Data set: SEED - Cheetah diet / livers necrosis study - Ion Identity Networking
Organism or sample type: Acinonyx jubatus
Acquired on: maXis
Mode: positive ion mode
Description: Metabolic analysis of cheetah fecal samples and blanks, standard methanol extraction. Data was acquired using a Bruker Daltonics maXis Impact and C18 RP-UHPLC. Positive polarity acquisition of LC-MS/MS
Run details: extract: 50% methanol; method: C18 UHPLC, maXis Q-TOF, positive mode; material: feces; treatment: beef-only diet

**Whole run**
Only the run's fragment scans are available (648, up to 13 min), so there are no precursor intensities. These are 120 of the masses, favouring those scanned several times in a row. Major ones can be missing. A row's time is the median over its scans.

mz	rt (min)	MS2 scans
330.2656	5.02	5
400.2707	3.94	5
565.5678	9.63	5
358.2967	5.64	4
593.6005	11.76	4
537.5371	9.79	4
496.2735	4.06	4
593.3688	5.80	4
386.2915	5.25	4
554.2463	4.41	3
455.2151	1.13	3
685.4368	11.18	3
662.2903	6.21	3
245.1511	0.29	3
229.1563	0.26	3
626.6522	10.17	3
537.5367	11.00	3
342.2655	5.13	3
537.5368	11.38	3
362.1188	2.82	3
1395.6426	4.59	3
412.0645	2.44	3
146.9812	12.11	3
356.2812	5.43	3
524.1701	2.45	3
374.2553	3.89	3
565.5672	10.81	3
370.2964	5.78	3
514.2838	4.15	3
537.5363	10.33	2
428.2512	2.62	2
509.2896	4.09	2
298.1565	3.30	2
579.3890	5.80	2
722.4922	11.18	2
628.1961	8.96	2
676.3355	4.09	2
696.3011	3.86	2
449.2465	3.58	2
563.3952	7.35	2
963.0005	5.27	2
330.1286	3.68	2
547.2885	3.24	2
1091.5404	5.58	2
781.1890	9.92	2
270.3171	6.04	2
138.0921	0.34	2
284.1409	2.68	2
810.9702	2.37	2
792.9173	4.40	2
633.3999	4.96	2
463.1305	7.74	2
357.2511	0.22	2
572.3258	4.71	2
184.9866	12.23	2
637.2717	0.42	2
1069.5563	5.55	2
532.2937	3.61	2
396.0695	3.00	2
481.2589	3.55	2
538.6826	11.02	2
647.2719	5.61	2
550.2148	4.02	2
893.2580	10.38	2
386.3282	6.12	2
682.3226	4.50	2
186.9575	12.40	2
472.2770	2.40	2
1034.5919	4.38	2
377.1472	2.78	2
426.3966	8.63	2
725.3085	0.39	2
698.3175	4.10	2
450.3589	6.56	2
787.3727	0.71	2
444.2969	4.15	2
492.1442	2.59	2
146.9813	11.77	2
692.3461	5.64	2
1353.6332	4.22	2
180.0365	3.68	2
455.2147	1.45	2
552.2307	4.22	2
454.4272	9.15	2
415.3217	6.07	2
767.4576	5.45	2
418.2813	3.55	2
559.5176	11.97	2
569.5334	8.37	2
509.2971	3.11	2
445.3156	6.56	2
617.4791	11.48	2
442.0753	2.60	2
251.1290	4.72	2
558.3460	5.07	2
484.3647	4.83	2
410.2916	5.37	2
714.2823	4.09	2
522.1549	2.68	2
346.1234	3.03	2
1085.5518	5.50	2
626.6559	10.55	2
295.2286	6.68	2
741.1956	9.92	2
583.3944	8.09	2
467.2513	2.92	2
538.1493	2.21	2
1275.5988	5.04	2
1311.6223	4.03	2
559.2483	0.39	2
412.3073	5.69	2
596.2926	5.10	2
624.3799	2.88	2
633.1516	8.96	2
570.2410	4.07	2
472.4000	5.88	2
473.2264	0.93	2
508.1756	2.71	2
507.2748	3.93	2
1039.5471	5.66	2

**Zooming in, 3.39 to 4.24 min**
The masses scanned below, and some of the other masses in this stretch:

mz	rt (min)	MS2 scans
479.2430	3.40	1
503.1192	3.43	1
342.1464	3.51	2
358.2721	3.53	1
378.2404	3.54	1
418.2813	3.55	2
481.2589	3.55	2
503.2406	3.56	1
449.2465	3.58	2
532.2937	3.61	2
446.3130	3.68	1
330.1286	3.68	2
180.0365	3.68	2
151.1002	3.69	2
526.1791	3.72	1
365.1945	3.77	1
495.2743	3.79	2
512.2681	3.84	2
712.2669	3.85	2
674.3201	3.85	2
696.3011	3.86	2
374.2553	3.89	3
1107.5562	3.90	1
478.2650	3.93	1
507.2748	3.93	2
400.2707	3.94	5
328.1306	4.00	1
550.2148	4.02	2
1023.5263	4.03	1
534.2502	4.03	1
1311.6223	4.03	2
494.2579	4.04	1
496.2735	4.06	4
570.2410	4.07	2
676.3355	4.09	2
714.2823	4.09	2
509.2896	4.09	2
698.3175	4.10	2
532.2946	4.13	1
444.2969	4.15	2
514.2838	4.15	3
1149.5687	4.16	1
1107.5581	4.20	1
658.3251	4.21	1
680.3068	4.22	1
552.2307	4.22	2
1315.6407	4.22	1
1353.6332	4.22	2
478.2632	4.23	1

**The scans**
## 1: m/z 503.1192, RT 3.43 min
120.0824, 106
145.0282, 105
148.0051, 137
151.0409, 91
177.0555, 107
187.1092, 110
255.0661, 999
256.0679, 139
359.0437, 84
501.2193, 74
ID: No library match. Tentative formulas, best first: C18H24N4O11P+, score 0.26.

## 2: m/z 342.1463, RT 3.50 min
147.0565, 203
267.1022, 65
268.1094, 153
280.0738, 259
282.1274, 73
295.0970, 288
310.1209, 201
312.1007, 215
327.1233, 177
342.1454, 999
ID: Best ion formula, uncertain: C18H20N3O4+.
Fragment ions:
m/z 342.1454 precursor
m/z 312.1007 C16H14N3O4+ (loss of C2H6)
m/z 310.1209 C17H16N3O3+ (loss of CH4O)
m/z 282.1274 C16H16N3O2+ (loss of C2H4O2)
m/z 280.0738 C15H10N3O3+
m/z 268.1094 C15H14N3O2+ (loss of C3H6O2)
m/z 267.1022 C17H15O3+ (loss of CH5N3O)
m/z 147.0565 C8H7N2O+

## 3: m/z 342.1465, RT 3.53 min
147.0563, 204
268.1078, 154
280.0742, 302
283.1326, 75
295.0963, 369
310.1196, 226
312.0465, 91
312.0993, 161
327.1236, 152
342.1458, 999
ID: Best ion formula, uncertain: C18H20N3O4+.
Fragment ions:
m/z 342.1458 precursor
m/z 312.0993 C16H14N3O4+ (loss of C2H6)
m/z 310.1196 C17H16N3O3+ (loss of CH4O)
m/z 280.0742 C15H10N3O3+
m/z 268.1078 C15H14N3O2+ (loss of C3H6O2)
m/z 147.0563 C8H7N2O+

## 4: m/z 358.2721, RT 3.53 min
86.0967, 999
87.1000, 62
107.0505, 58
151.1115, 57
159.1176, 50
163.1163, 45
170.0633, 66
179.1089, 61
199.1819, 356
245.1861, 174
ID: C18H36N3O4+; most likely C18H35N3O4 as [M+H]+. No structure assigned.
Structure candidates for C18H35N3O4 [M+H]+, most likely first:
Leu-leu-leu, CC(C)CC(N)C(=O)NC(CC(C)C)C(=O)NC(CC(C)C)C(=O)O 0.15
Ile-Ile-Ile, CCC(C)C(N)C(=O)NC(C(=O)NC(C(=O)O)C(C)CC)C(C)CC 0.04
none of these 0.81
Fragment ions:
m/z 245.1861 C12H25N2O3+
m/z 199.1819 C11H23N2O+
m/z 179.1089 C11H15O2+
m/z 159.1176 C12H15+
m/z 151.1115 C10H15O+
m/z 107.0505 C7H7O+
m/z 86.0967 C5H12N+

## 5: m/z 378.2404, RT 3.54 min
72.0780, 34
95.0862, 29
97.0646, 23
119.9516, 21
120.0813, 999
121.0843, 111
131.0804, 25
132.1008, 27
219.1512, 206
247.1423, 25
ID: [M+H]+ of C20H31N3O4; a weak lead is Phe-Leu-Val, CC(C)CC(NC(=O)C(N)Cc1ccccc1)C(=O)NC(C(=O)O)C(C)C or something close to it.
Fragment ions:
m/z 219.1512 C13H19N2O+
m/z 120.0813 C8H10N+

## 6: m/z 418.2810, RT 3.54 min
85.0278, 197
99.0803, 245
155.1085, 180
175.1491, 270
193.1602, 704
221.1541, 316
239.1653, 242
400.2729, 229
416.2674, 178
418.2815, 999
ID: Best ion formula, uncertain: C21H40NO7+.
Fragment ions:
m/z 418.2815 precursor
m/z 400.2729 C21H38NO6+ (loss of H2O)
m/z 239.1653 C14H23O3+
m/z 221.1541 C14H21O2+
m/z 193.1602 C13H21O+
m/z 175.1491 C13H19+
m/z 155.1085 C9H15O2+
m/z 99.0803 C6H11O+
m/z 85.0278 C4H5O2+

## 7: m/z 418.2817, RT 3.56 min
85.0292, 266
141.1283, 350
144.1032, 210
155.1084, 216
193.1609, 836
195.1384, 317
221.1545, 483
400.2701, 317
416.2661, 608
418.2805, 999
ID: C21H40NO7+; most likely C21H39NO7 as [M+H]+. No structure assigned. Class: Fatty Acyls.
Fragment ions:
m/z 418.2805 precursor
m/z 400.2701 C21H38NO6+ (loss of H2O)
m/z 221.1545 C14H21O2+
m/z 195.1384 C12H19O2+
m/z 193.1609 C13H21O+
m/z 155.1084 C9H15O2+
m/z 144.1032 C7H14NO2+
m/z 141.1283 C9H17O+
m/z 85.0292 C4H5O2+

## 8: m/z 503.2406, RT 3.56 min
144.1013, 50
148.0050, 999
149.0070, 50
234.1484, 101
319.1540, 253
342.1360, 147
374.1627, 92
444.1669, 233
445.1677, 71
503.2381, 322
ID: C21H40N2NaO8S+; most likely C21H40N2O8S as [M+Na]+. No structure assigned. Class: Fatty Acyls.
Structure candidates for C21H40N2O8S [M+Na]+, most likely first:
C[N+](C)(C)CC(CC(=O)[O-])OC(=O)CCCCCCCCCCC(=O)NCCS(=O)(=O)O (in silico) 0.22
none of these 0.78
Fragment ions:
m/z 503.2381 precursor
m/z 444.1669 C18H31NNaO8S+ (loss of C3H9N)
m/z 342.1360 C14H25NNaO5S+
m/z 144.1013 C7H14NO2+

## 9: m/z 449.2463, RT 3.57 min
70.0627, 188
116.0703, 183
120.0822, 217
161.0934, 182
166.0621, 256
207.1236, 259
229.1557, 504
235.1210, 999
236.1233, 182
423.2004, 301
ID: Probably not a sample metabolite as such: magnesium adduct ion, MgC17H37N4O8+.

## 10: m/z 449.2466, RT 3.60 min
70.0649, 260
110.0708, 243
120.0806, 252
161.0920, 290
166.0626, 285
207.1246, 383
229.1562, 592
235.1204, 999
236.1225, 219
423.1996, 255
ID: Probably not a sample metabolite as such: magnesium adduct ion, MgC17H37N4O8+.

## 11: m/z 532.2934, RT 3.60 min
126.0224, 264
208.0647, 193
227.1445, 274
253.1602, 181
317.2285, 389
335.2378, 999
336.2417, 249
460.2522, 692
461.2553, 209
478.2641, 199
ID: C26H46NO8S+; most likely C26H45NO8S as [M+H]+. No structure assigned. Class: Steroids and steroid derivatives.
Structure candidates for C26H45NO8S [M+H]+, most likely first:
CC(CCC(=O)NCCS(=O)(=O)O)C1CCC2(O)C3C(O)CC4CC(O)CC(O)C4(C)C3CCC12C 0.04
CC(CCC(=O)NCCS(=O)(=O)O)C1CCC2C3C(O)C(O)C4CC(O)CCC4(C)C3CC(O)C12C (in silico) 0.03
CC(CCC(=O)NCCS(=O)(=O)O)C1CCC2C3C(O)CC4CC(O)CC(O)C4(C)C3CC(O)C12C (in silico) 0.03
none of these 0.90
Fragment ions:
m/z 478.2641 C26H40NO5S+ (loss of 3 H2O)
m/z 460.2522 C26H38NO4S+
m/z 335.2378 C24H31O+
m/z 253.1602 C18H21O+
m/z 227.1445 C16H19O+
m/z 208.0647 C7H14NO4S+
m/z 126.0224 C2H8NO3S+

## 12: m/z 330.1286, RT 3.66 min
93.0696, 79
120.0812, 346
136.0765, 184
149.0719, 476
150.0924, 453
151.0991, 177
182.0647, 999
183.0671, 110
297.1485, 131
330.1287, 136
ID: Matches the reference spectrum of Ufiprazole. Formula C17H19N3O2S, ion [M+H]+, structure COc1ccc2nc(SCc3ncc(C)c(OC)c3C)[nH]c2c1.
Fragment ions:
m/z 330.1287 precursor
m/z 182.0647 C9H12NOS+ (*SCc1ncc(C)c(OC)c1C)
m/z 150.0924 C9H12NO+ (*Cc1ncc(C)c(OC)c1C)
m/z 149.0719 C8H9N2O+ (*c1nc2ccc(OC)cc2[nH]1)
m/z 136.0765 C8H10NO+ (*c1ncc(C)c(OC)c1C)
m/z 120.0812 C8H10N+
m/z 93.0696 C7H9+

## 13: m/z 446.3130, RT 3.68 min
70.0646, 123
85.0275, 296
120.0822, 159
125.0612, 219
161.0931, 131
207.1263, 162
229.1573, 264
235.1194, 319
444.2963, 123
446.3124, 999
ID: C23H44NO7+; most likely C23H43NO7 as [M+H]+. No structure assigned. This scan alone may not settle the call.
Fragment ions:
m/z 446.3124 precursor
m/z 235.1194 C10H19O6+
m/z 229.1573 C16H21O+
m/z 125.0612 C7H9O2+
m/z 120.0822 C8H10N+
m/z 85.0275 C4H5O2+
m/z 70.0646 C4H8N+

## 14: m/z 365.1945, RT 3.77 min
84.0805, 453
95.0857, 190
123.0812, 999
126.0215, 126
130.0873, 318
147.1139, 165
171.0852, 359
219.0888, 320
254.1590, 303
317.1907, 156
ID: C16H33N2O3S2+; most likely C16H32N2O3S2 as [M+H]+. No structure assigned. Class: Carboxylic acids and derivatives.
Structure candidates for C16H32N2O3S2 [M+H]+, most likely first:
CSCCC(CCCCC(=O)NCCCCC(N)C(=O)O)SC (in silico) 0.18
none of these 0.82
Fragment ions:
m/z 317.1907 C15H29N2O3S+ (loss of CH4S)
m/z 254.1590 C14H24NOS+
m/z 219.0888 C10H19OS2+
m/z 171.0852 C9H15OS+
m/z 147.1139 C6H15N2O2+
m/z 130.0873 C6H12NO2+
m/z 126.0215 C2H8NO3S+
m/z 123.0812 C8H11O+
m/z 95.0857 C7H11+
m/z 84.0805 C5H10N+

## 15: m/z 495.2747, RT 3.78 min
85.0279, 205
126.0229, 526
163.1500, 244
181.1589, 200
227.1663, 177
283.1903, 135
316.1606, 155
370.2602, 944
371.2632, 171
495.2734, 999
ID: C22H43N2O8S+; most likely C22H42N2O8S as [M+H]+. No structure assigned.
Structure candidates for C22H42N2O8S [M+H]+, most likely first:
C[N+](C)(C)CC(CC(=O)[O-])OC(=O)CCCCCCCCCCCC(=O)NCCS(=O)(=O)O (in silico) 0.21
none of these 0.79
Fragment ions:
m/z 370.2602 C20H36NO5+
m/z 316.1606 C15H26NO4S+
m/z 227.1663 C13H23O3+
m/z 181.1589 C12H21O+
m/z 163.1500 C12H19+
m/z 126.0229 C2H8NO3S+
m/z 85.0279 C4H5O2+

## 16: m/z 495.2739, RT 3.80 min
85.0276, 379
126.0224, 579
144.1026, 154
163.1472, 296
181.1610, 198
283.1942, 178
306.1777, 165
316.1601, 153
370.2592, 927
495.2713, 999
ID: C22H43N2O8S+; most likely C22H42N2O8S as [M+H]+. No structure assigned.
Structure candidates for C22H42N2O8S [M+H]+, most likely first:
C[N+](C)(C)CC(CC(=O)[O-])OC(=O)CCCCCCCCCCCC(=O)NCCS(=O)(=O)O (in silico) 0.21
none of these 0.79
Fragment ions:
m/z 495.2713 precursor
m/z 370.2592 C20H36NO5+
m/z 316.1601 C15H26NO4S+
m/z 306.1777 C14H28NO4S+
m/z 181.1610 C12H21O+
m/z 163.1472 C12H19+
m/z 144.1026 C7H14NO2+
m/z 126.0224 C2H8NO3S+
m/z 85.0276 C4H5O2+

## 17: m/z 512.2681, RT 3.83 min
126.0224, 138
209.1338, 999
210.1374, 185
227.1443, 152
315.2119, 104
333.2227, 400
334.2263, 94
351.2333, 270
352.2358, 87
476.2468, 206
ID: Level 3: related to the [M+H-H2O]+ ion of Taurocholic acid, CC(CCC(=O)NCCS(=O)(=O)O)C1CCC2C3C(O)CC4CC(O)CCC4(C)C3CC(O)C12C, with +O -H2 (+13.9793 Da). That gives C26H42NO7S+. The link is tentative.
Fragment ions:
m/z 476.2468 C26H38NO5S+ (loss of 2 H2O)
m/z 227.1443 C16H19O+
m/z 209.1338 C16H17+
m/z 126.0224 C2H8NO3S+

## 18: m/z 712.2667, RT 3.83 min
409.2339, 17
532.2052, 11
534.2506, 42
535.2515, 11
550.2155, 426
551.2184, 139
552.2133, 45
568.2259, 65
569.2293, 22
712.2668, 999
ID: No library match. Tentative formulas, best first: C29H46NO19+, score 0.42. Precursor loses C6H10O5 to 550.2155.

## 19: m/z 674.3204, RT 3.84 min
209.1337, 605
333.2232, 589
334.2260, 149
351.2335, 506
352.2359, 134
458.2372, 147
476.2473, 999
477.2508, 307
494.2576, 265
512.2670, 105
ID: Best ion formula, uncertain: C32H52NO12S+.
Structure candidates for C32H51NO12S [M+H]+, most likely first:
CC(CCC(=O)NCCS(=O)(=O)O)C1CCC2C3C(O)CC4=CC(=O)CCC4(C)C3CC(OC3OC(CO)C(O)C(O)C3O)C12C (in silico) 0.08
CC(CCC(=O)NCCS(=O)(=O)O)C1CCC2C3C(OC4OC(CO)C(O)C(O)C4O)CC4=CC(=O)CCC4(C)C3CC(O)C12C (in silico) 0.04
none of these 0.88
Fragment ions:
m/z 209.1337 C16H17+

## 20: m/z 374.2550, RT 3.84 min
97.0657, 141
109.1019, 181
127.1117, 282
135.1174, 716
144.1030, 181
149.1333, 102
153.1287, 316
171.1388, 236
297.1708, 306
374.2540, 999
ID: C19H36NO6+; most likely C19H35NO6 as [M+H]+. No structure assigned.
Structure candidates for C19H35NO6 [M+H]+, most likely first:
CCCCCC(O)C1CCC(CC(=O)OC(CC(=O)[O-])C[N+](C)(C)C)O1 (in silico) 0.12
none of these 0.88
Fragment ions:
m/z 374.2540 precursor
m/z 297.1708 C16H25O5+
m/z 171.1388 C10H19O2+
m/z 153.1287 C10H17O+
m/z 149.1333 C11H17+
m/z 144.1030 C7H14NO2+
m/z 135.1174 C10H15+
m/z 127.1117 C8H15O+
m/z 109.1019 C8H13+
m/z 97.0657 C6H9O+

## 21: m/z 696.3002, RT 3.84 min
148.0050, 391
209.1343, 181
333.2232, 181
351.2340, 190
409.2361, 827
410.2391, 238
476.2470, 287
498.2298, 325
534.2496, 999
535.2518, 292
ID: Best ion formula, uncertain: C32H51NNaO12S+.
Structure candidates for C32H51NO12S [M+Na]+, most likely first:
CC(CCC(=O)NCCS(=O)(=O)O)C1CCC2C3C(O)CC4=CC(=O)CCC4(C)C3CC(OC3OC(CO)C(O)C(O)C3O)C12C (in silico) 0.12
CC(CCC(=O)NCCS(=O)(=O)O)C1CCC2C3C(OC4OC(CO)C(O)C(O)C4O)CC4=CC(=O)CCC4(C)C3CC(O)C12C (in silico) 0.03
none of these 0.85

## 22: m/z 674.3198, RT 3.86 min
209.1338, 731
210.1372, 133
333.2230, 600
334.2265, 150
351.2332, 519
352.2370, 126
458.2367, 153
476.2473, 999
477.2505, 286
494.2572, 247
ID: Best ion formula, uncertain: C32H52NO12S+.
Structure candidates for C32H51NO12S [M+H]+, most likely first:
CC(CCC(=O)NCCS(=O)(=O)O)C1CCC2C3C(O)CC4=CC(=O)CCC4(C)C3CC(OC3OC(CO)C(O)C(O)C3O)C12C (in silico) 0.08
CC(CCC(=O)NCCS(=O)(=O)O)C1CCC2C3C(OC4OC(CO)C(O)C(O)C4O)CC4=CC(=O)CCC4(C)C3CC(O)C12C (in silico) 0.04
none of these 0.88
Fragment ions:
m/z 209.1338 C16H17+

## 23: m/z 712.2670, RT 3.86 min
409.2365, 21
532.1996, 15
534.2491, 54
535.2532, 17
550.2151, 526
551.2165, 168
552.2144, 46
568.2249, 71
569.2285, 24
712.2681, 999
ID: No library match. Tentative formulas, best first: C29H46NO19+, score 0.37. Precursor loses C6H10O5 to 550.2151.

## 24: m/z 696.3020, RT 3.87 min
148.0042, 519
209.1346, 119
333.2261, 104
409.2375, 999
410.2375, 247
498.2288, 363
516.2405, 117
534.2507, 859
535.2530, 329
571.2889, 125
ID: Best ion formula, uncertain: C32H51NNaO12S+.
Structure candidates for C32H51NO12S [M+Na]+, most likely first:
CC(CCC(=O)NCCS(=O)(=O)O)C1CCC2C3C(O)CC4=CC(=O)CCC4(C)C3CC(OC3OC(CO)C(O)C(O)C3O)C12C (in silico) 0.12
CC(CCC(=O)NCCS(=O)(=O)O)C1CCC2C3C(OC4OC(CO)C(O)C(O)C4O)CC4=CC(=O)CCC4(C)C3CC(O)C12C (in silico) 0.03
none of these 0.85
Fragment ions:
m/z 534.2507 C26H41NNaO7S+
m/z 516.2405 C26H39NNaO6S+

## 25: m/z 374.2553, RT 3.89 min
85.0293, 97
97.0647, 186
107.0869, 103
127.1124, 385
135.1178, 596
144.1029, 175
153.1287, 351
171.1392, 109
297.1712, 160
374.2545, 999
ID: C19H36NO6+; most likely C19H35NO6 as [M+H]+. No structure assigned.
Structure candidates for C19H35NO6 [M+H]+, most likely first:
CCCCCC(O)C1CCC(CC(=O)OC(CC(=O)[O-])C[N+](C)(C)C)O1 (in silico) 0.12
none of these 0.88
Fragment ions:
m/z 374.2545 precursor
m/z 297.1712 C16H25O5+
m/z 171.1392 C10H19O2+
m/z 153.1287 C10H17O+
m/z 144.1029 C7H14NO2+
m/z 135.1178 C10H15+
m/z 127.1124 C8H15O+
m/z 107.0869 C8H11+
m/z 97.0647 C6H9O+
m/z 85.0293 C4H5O2+

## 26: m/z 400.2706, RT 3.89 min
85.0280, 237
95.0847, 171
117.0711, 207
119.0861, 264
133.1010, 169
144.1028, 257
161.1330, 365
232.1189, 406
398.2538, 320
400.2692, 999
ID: Level 3: CAR 14:2;O2 | C21H37NO6 | [M+H]+.
Fragment ions:
m/z 400.2692 precursor
m/z 232.1189 C10H18NO5+
m/z 161.1330 C12H17+
m/z 144.1028 C7H14NO2+
m/z 133.1010 C10H13+
m/z 119.0861 C9H11+
m/z 117.0711 C9H9+
m/z 95.0847 C7H11+
m/z 85.0280 C4H5O2+

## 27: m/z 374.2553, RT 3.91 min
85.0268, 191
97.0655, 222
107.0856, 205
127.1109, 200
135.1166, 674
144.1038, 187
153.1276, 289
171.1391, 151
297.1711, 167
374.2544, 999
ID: C19H36NO6+; most likely C19H35NO6 as [M+H]+. No structure assigned.
Structure candidates for C19H35NO6 [M+H]+, most likely first:
CCCCCC(O)C1CCC(CC(=O)OC(CC(=O)[O-])C[N+](C)(C)C)O1 (in silico) 0.12
none of these 0.88
Fragment ions:
m/z 374.2544 precursor
m/z 297.1711 C16H25O5+
m/z 171.1391 C10H19O2+
m/z 153.1276 C10H17O+
m/z 144.1038 C7H14NO2+
m/z 135.1166 C10H15+
m/z 127.1109 C8H15O+
m/z 107.0856 C8H11+
m/z 97.0655 C6H9O+

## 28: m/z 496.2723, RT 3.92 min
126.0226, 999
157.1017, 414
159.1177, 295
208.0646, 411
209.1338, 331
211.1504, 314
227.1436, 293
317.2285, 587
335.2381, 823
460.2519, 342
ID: Composition C26H42NO6S+; not identified further.
Fragment ions:
m/z 460.2519 C26H38NO4S+ (loss of 2 H2O)
m/z 227.1436 C16H19O+
m/z 209.1338 C16H17+
m/z 208.0646 C7H14NO4S+
m/z 159.1177 C12H15+
m/z 157.1017 C12H13+
m/z 126.0226 C2H8NO3S+

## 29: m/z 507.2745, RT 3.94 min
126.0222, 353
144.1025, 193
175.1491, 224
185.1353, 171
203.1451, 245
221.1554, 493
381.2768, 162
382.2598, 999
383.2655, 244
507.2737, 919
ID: Best ion formula, uncertain: C23H43N2O8S+.
Fragment ions:
m/z 507.2737 precursor
m/z 221.1554 C14H21O2+
m/z 175.1491 C13H19+
m/z 144.1025 C7H14NO2+
m/z 126.0222 C2H8NO3S+

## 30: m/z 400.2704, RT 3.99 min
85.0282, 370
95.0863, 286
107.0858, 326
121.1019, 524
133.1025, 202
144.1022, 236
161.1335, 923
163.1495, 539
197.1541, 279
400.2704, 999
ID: Fragments are those of a acylcarnitine. Mass fits CAR 14:2;O2, C21H37NO6, as [M+H]+.
Fragment ions:
m/z 400.2704 precursor
m/z 197.1541 C12H21O2+
m/z 163.1495 C12H19+
m/z 161.1335 C12H17+
m/z 144.1022 C7H14NO2+
m/z 133.1025 C10H13+
m/z 121.1019 C9H13+
m/z 107.0858 C8H11+
m/z 95.0863 C7H11+
m/z 85.0282 C4H5O2+

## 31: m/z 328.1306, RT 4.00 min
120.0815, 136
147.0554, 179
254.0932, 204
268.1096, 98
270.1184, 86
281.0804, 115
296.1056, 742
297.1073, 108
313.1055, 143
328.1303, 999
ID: C17H18N3O4+; most likely C17H17N3O4 as [M+H]+. No structure assigned.
Fragment ions:
m/z 328.1303 precursor
m/z 296.1056 C16H14N3O3+ (loss of CH4O)
m/z 268.1096 C15H14N3O2+ (loss of C2H4O2)
m/z 254.0932 C14H12N3O2+ (loss of C3H6O2)
m/z 147.0554 C8H7N2O+
m/z 120.0815 C8H10N+

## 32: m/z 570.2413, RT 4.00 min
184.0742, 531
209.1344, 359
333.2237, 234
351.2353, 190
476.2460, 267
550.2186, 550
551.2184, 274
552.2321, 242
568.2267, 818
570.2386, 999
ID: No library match. Tentative formulas, best first: C34H37NO5P+, score 0.74; C36H32N3O4+, score 0.16. If C34H37NO5P+: fragment formulas: 552.2321 C34H35NO4P+, 351.2353 C24H31O2+, 209.1344 C16H17+, 184.0742 C5H15NO4P+. Precursor loses H2O to 552.2321.

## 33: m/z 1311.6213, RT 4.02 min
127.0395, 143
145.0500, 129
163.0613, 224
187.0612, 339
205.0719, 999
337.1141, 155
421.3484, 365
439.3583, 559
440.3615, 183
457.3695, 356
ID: Composition C61H99O30+; not identified further. Class: Organooxygen compounds.
Fragment ions:
m/z 457.3695 C30H49O3+
m/z 439.3583 C30H47O2+
m/z 421.3484 C30H45O+
m/z 337.1141 C13H21O10+
m/z 205.0719 C8H13O6+
m/z 187.0612 C8H11O5+
m/z 163.0613 C6H11O5+
m/z 145.0500 C6H9O4+
m/z 127.0395 C6H7O3+

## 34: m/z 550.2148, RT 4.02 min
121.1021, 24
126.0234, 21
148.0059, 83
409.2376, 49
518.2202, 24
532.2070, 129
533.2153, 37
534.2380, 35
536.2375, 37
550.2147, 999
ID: Precursor ion composition C27H30FN7O3P+; no structure assigned.

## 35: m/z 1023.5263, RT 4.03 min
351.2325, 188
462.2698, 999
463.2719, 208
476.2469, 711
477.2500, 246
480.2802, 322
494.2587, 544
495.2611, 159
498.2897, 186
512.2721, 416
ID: Composition C52H83N2O14S2+; not identified further. Another ion of the same compound would help confirm this.

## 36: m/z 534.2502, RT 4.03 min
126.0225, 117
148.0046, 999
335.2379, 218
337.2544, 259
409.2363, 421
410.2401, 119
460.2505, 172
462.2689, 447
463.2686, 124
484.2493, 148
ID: Composition C26H41NNaO7S+; not identified further. Class: Steroids and steroid derivatives.
Fragment ions:
m/z 460.2505 C24H39NNaO4S+ (loss of C2H2O3)
m/z 126.0225 C2H8NO3S+

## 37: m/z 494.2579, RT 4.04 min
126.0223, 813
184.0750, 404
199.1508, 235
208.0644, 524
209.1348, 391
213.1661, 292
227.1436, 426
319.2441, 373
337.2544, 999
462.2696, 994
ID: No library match. Tentative formulas, best first: C26H40NO6S+, score 0.73. Top candidate: [M+H]+ of C26H39NO6S. If C26H40NO6S+: fragments: 227.1436 C16H19O+, 208.0644 C7H14NO4S+, 184.0750 C12H10NO+, 126.0223 C2H8NO3S+.

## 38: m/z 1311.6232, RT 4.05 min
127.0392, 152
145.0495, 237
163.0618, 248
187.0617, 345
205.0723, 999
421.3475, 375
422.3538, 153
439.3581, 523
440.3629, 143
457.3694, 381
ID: Composition C61H99O30+; not identified further. Class: Organooxygen compounds.
Fragment ions:
m/z 457.3694 C30H49O3+
m/z 439.3581 C30H47O2+
m/z 421.3475 C30H45O+
m/z 205.0723 C8H13O6+
m/z 187.0617 C8H11O5+
m/z 163.0618 C6H11O5+
m/z 145.0495 C6H9O4+
m/z 127.0392 C6H7O3+

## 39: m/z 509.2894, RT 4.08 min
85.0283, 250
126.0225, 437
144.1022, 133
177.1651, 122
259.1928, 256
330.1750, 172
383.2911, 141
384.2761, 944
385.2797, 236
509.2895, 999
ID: C23H45N2O8S+; most likely C23H44N2O8S as [M+H]+. No structure assigned. Class: Fatty Acyls.
Structure candidates for C23H44N2O8S [M+H]+, most likely first:
C[N+](C)(C)CC(CC(=O)[O-])OC(=O)CCCCCCCCCCCCC(=O)NCCS(=O)(=O)O (in silico) 0.22
none of these 0.78
Fragment ions:
m/z 509.2895 precursor
m/z 384.2761 C21H38NO5+
m/z 383.2911 C21H39N2O4+
m/z 330.1750 C16H28NO4S+
m/z 259.1928 C14H27O4+
m/z 177.1651 C13H21+
m/z 144.1022 C7H14NO2+
m/z 126.0225 C2H8NO3S+
m/z 85.0283 C4H5O2+

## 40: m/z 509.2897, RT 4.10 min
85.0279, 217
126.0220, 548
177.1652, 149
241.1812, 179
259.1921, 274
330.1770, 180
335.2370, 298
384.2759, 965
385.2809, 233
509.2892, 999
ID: C23H45N2O8S+; most likely C23H44N2O8S as [M+H]+. No structure assigned. Class: Fatty Acyls.
Structure candidates for C23H44N2O8S [M+H]+, most likely first:
C[N+](C)(C)CC(CC(=O)[O-])OC(=O)CCCCCCCCCCCCC(=O)NCCS(=O)(=O)O (in silico) 0.21
none of these 0.79
Fragment ions:
m/z 509.2892 precursor
m/z 384.2759 C21H38NO5+
m/z 335.2370 C16H35N2O3S+
m/z 330.1770 C16H28NO4S+
m/z 259.1921 C14H27O4+
m/z 241.1812 C14H25O3+
m/z 177.1652 C13H21+
m/z 126.0220 C2H8NO3S+
m/z 85.0279 C4H5O2+

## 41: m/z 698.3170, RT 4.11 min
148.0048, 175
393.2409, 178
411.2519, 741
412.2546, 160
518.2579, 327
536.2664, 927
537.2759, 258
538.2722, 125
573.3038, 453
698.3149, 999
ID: C32H53NNaO12S+; most likely C32H53NO12S as [M+Na]+. No structure assigned.
Fragment ions:
m/z 698.3149 precursor
m/z 536.2664 C26H43NNaO7S+
m/z 518.2579 C26H41NNaO6S+

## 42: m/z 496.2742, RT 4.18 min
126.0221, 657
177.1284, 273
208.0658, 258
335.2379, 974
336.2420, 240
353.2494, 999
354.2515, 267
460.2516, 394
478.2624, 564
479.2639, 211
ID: Composition C26H42NO6S+; not identified further. Class: Steroids and steroid derivatives.
Fragment ions:
m/z 478.2624 C26H40NO5S+ (loss of H2O)
m/z 460.2516 C26H38NO4S+ (loss of 2 H2O)
m/z 335.2379 C24H31O+
m/z 208.0658 C7H14NO4S+
m/z 177.1284 C12H17O+
m/z 126.0221 C2H8NO3S+

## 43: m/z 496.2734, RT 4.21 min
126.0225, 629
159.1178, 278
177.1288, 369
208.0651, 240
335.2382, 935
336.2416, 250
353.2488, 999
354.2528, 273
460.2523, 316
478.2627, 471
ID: Composition C26H42NO6S+; not identified further. Class: Steroids and steroid derivatives.
Fragment ions:
m/z 478.2627 C26H40NO5S+ (loss of H2O)
m/z 460.2523 C26H38NO4S+ (loss of 2 H2O)
m/z 208.0651 C7H14NO4S+
m/z 177.1288 C12H17O+
m/z 159.1178 C12H15+
m/z 126.0225 C2H8NO3S+

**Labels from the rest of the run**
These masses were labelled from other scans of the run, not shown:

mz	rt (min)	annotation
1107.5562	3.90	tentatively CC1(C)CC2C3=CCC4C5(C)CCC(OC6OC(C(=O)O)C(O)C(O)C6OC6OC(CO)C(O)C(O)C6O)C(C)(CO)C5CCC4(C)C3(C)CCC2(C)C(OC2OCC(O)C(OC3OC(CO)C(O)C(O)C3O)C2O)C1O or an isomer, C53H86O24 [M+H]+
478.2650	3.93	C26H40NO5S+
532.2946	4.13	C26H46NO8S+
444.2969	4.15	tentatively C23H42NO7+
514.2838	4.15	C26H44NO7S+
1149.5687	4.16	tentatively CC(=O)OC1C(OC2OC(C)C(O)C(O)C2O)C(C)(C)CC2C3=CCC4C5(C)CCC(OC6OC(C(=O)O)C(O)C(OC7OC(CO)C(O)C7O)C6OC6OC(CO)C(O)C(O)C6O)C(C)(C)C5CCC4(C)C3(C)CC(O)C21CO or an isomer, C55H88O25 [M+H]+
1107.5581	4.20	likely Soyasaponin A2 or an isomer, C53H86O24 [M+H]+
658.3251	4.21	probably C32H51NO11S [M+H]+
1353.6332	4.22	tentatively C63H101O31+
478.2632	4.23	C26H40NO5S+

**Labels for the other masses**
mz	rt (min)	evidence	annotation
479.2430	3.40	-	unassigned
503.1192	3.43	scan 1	unassigned
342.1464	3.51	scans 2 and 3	tentatively C18H20N3O4+
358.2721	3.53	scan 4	probably C18H35N3O4 [M+H]+
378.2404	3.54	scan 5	tentatively Phe-Leu-Val or an isomer, C20H31N3O4 [M+H]+
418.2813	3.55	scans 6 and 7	probably C21H39NO7 [M+H]+
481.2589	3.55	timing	probably [M+H]+ of the molecule that gives 503.2406 (C21H40N2O8S)
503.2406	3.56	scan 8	probably C21H40N2O8S [M+Na]+
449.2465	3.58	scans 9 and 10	probably a magnesium adduct ion
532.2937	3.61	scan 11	probably C26H45NO8S [M+H]+
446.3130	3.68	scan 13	probably C23H43NO7 [M+H]+
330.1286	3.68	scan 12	putatively Ufiprazole, C17H19N3O2S [M+H]+
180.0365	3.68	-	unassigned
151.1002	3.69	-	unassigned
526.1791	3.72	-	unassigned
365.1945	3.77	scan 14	probably C16H32N2O3S2 [M+H]+
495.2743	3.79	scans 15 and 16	probably C22H42N2O8S [M+H]+
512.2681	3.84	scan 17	C26H42NO7S+
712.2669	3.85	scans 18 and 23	unassigned
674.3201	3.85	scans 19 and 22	tentatively C32H52NO12S+
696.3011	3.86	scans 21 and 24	tentatively C32H51NNaO12S+
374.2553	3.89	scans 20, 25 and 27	probably C19H35NO6 [M+H]+
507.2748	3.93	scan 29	tentatively C23H43N2O8S+
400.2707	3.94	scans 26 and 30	CAR 14:2;O2, C21H37NO6 [M+H]+
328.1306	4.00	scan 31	probably C17H17N3O4 [M+H]+
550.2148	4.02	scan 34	C27H30FN7O3P+
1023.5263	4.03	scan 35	probably C52H83N2O14S2+
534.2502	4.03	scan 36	C26H41NNaO7S+
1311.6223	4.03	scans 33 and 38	C61H99O30+
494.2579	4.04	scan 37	unassigned
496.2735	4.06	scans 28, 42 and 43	C26H42NO6S+
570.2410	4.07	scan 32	unassigned
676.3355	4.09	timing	probably [M+H]+ of the molecule that gives 698.3175 (C32H53NO12S)
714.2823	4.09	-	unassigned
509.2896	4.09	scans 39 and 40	probably C23H44N2O8S [M+H]+
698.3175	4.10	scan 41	probably C32H53NO12S [M+Na]+
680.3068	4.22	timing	probably [M+Na]+ of the molecule that gives 658.3251 (C32H51NO11S)
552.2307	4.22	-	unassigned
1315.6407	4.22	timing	probably [2M+H]+ of the molecule that gives 658.3251 (C32H51NO11S)

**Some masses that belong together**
- At 3.56 min, 2 masses probably come from one molecule, C21H40N2O8S: 503.2406 [M+Na]+ and 481.2589 [M+H]+.
- At 4.10 min, 2 masses probably come from one molecule, C32H53NO12S: 698.3175 [M+Na]+ and 676.3355 [M+H]+.
- At 4.21 min, 3 masses probably come from one molecule, C32H51NO11S: 658.3251 [M+H]+, 680.3068 [M+Na]+ and 1315.6407 [2M+H]+.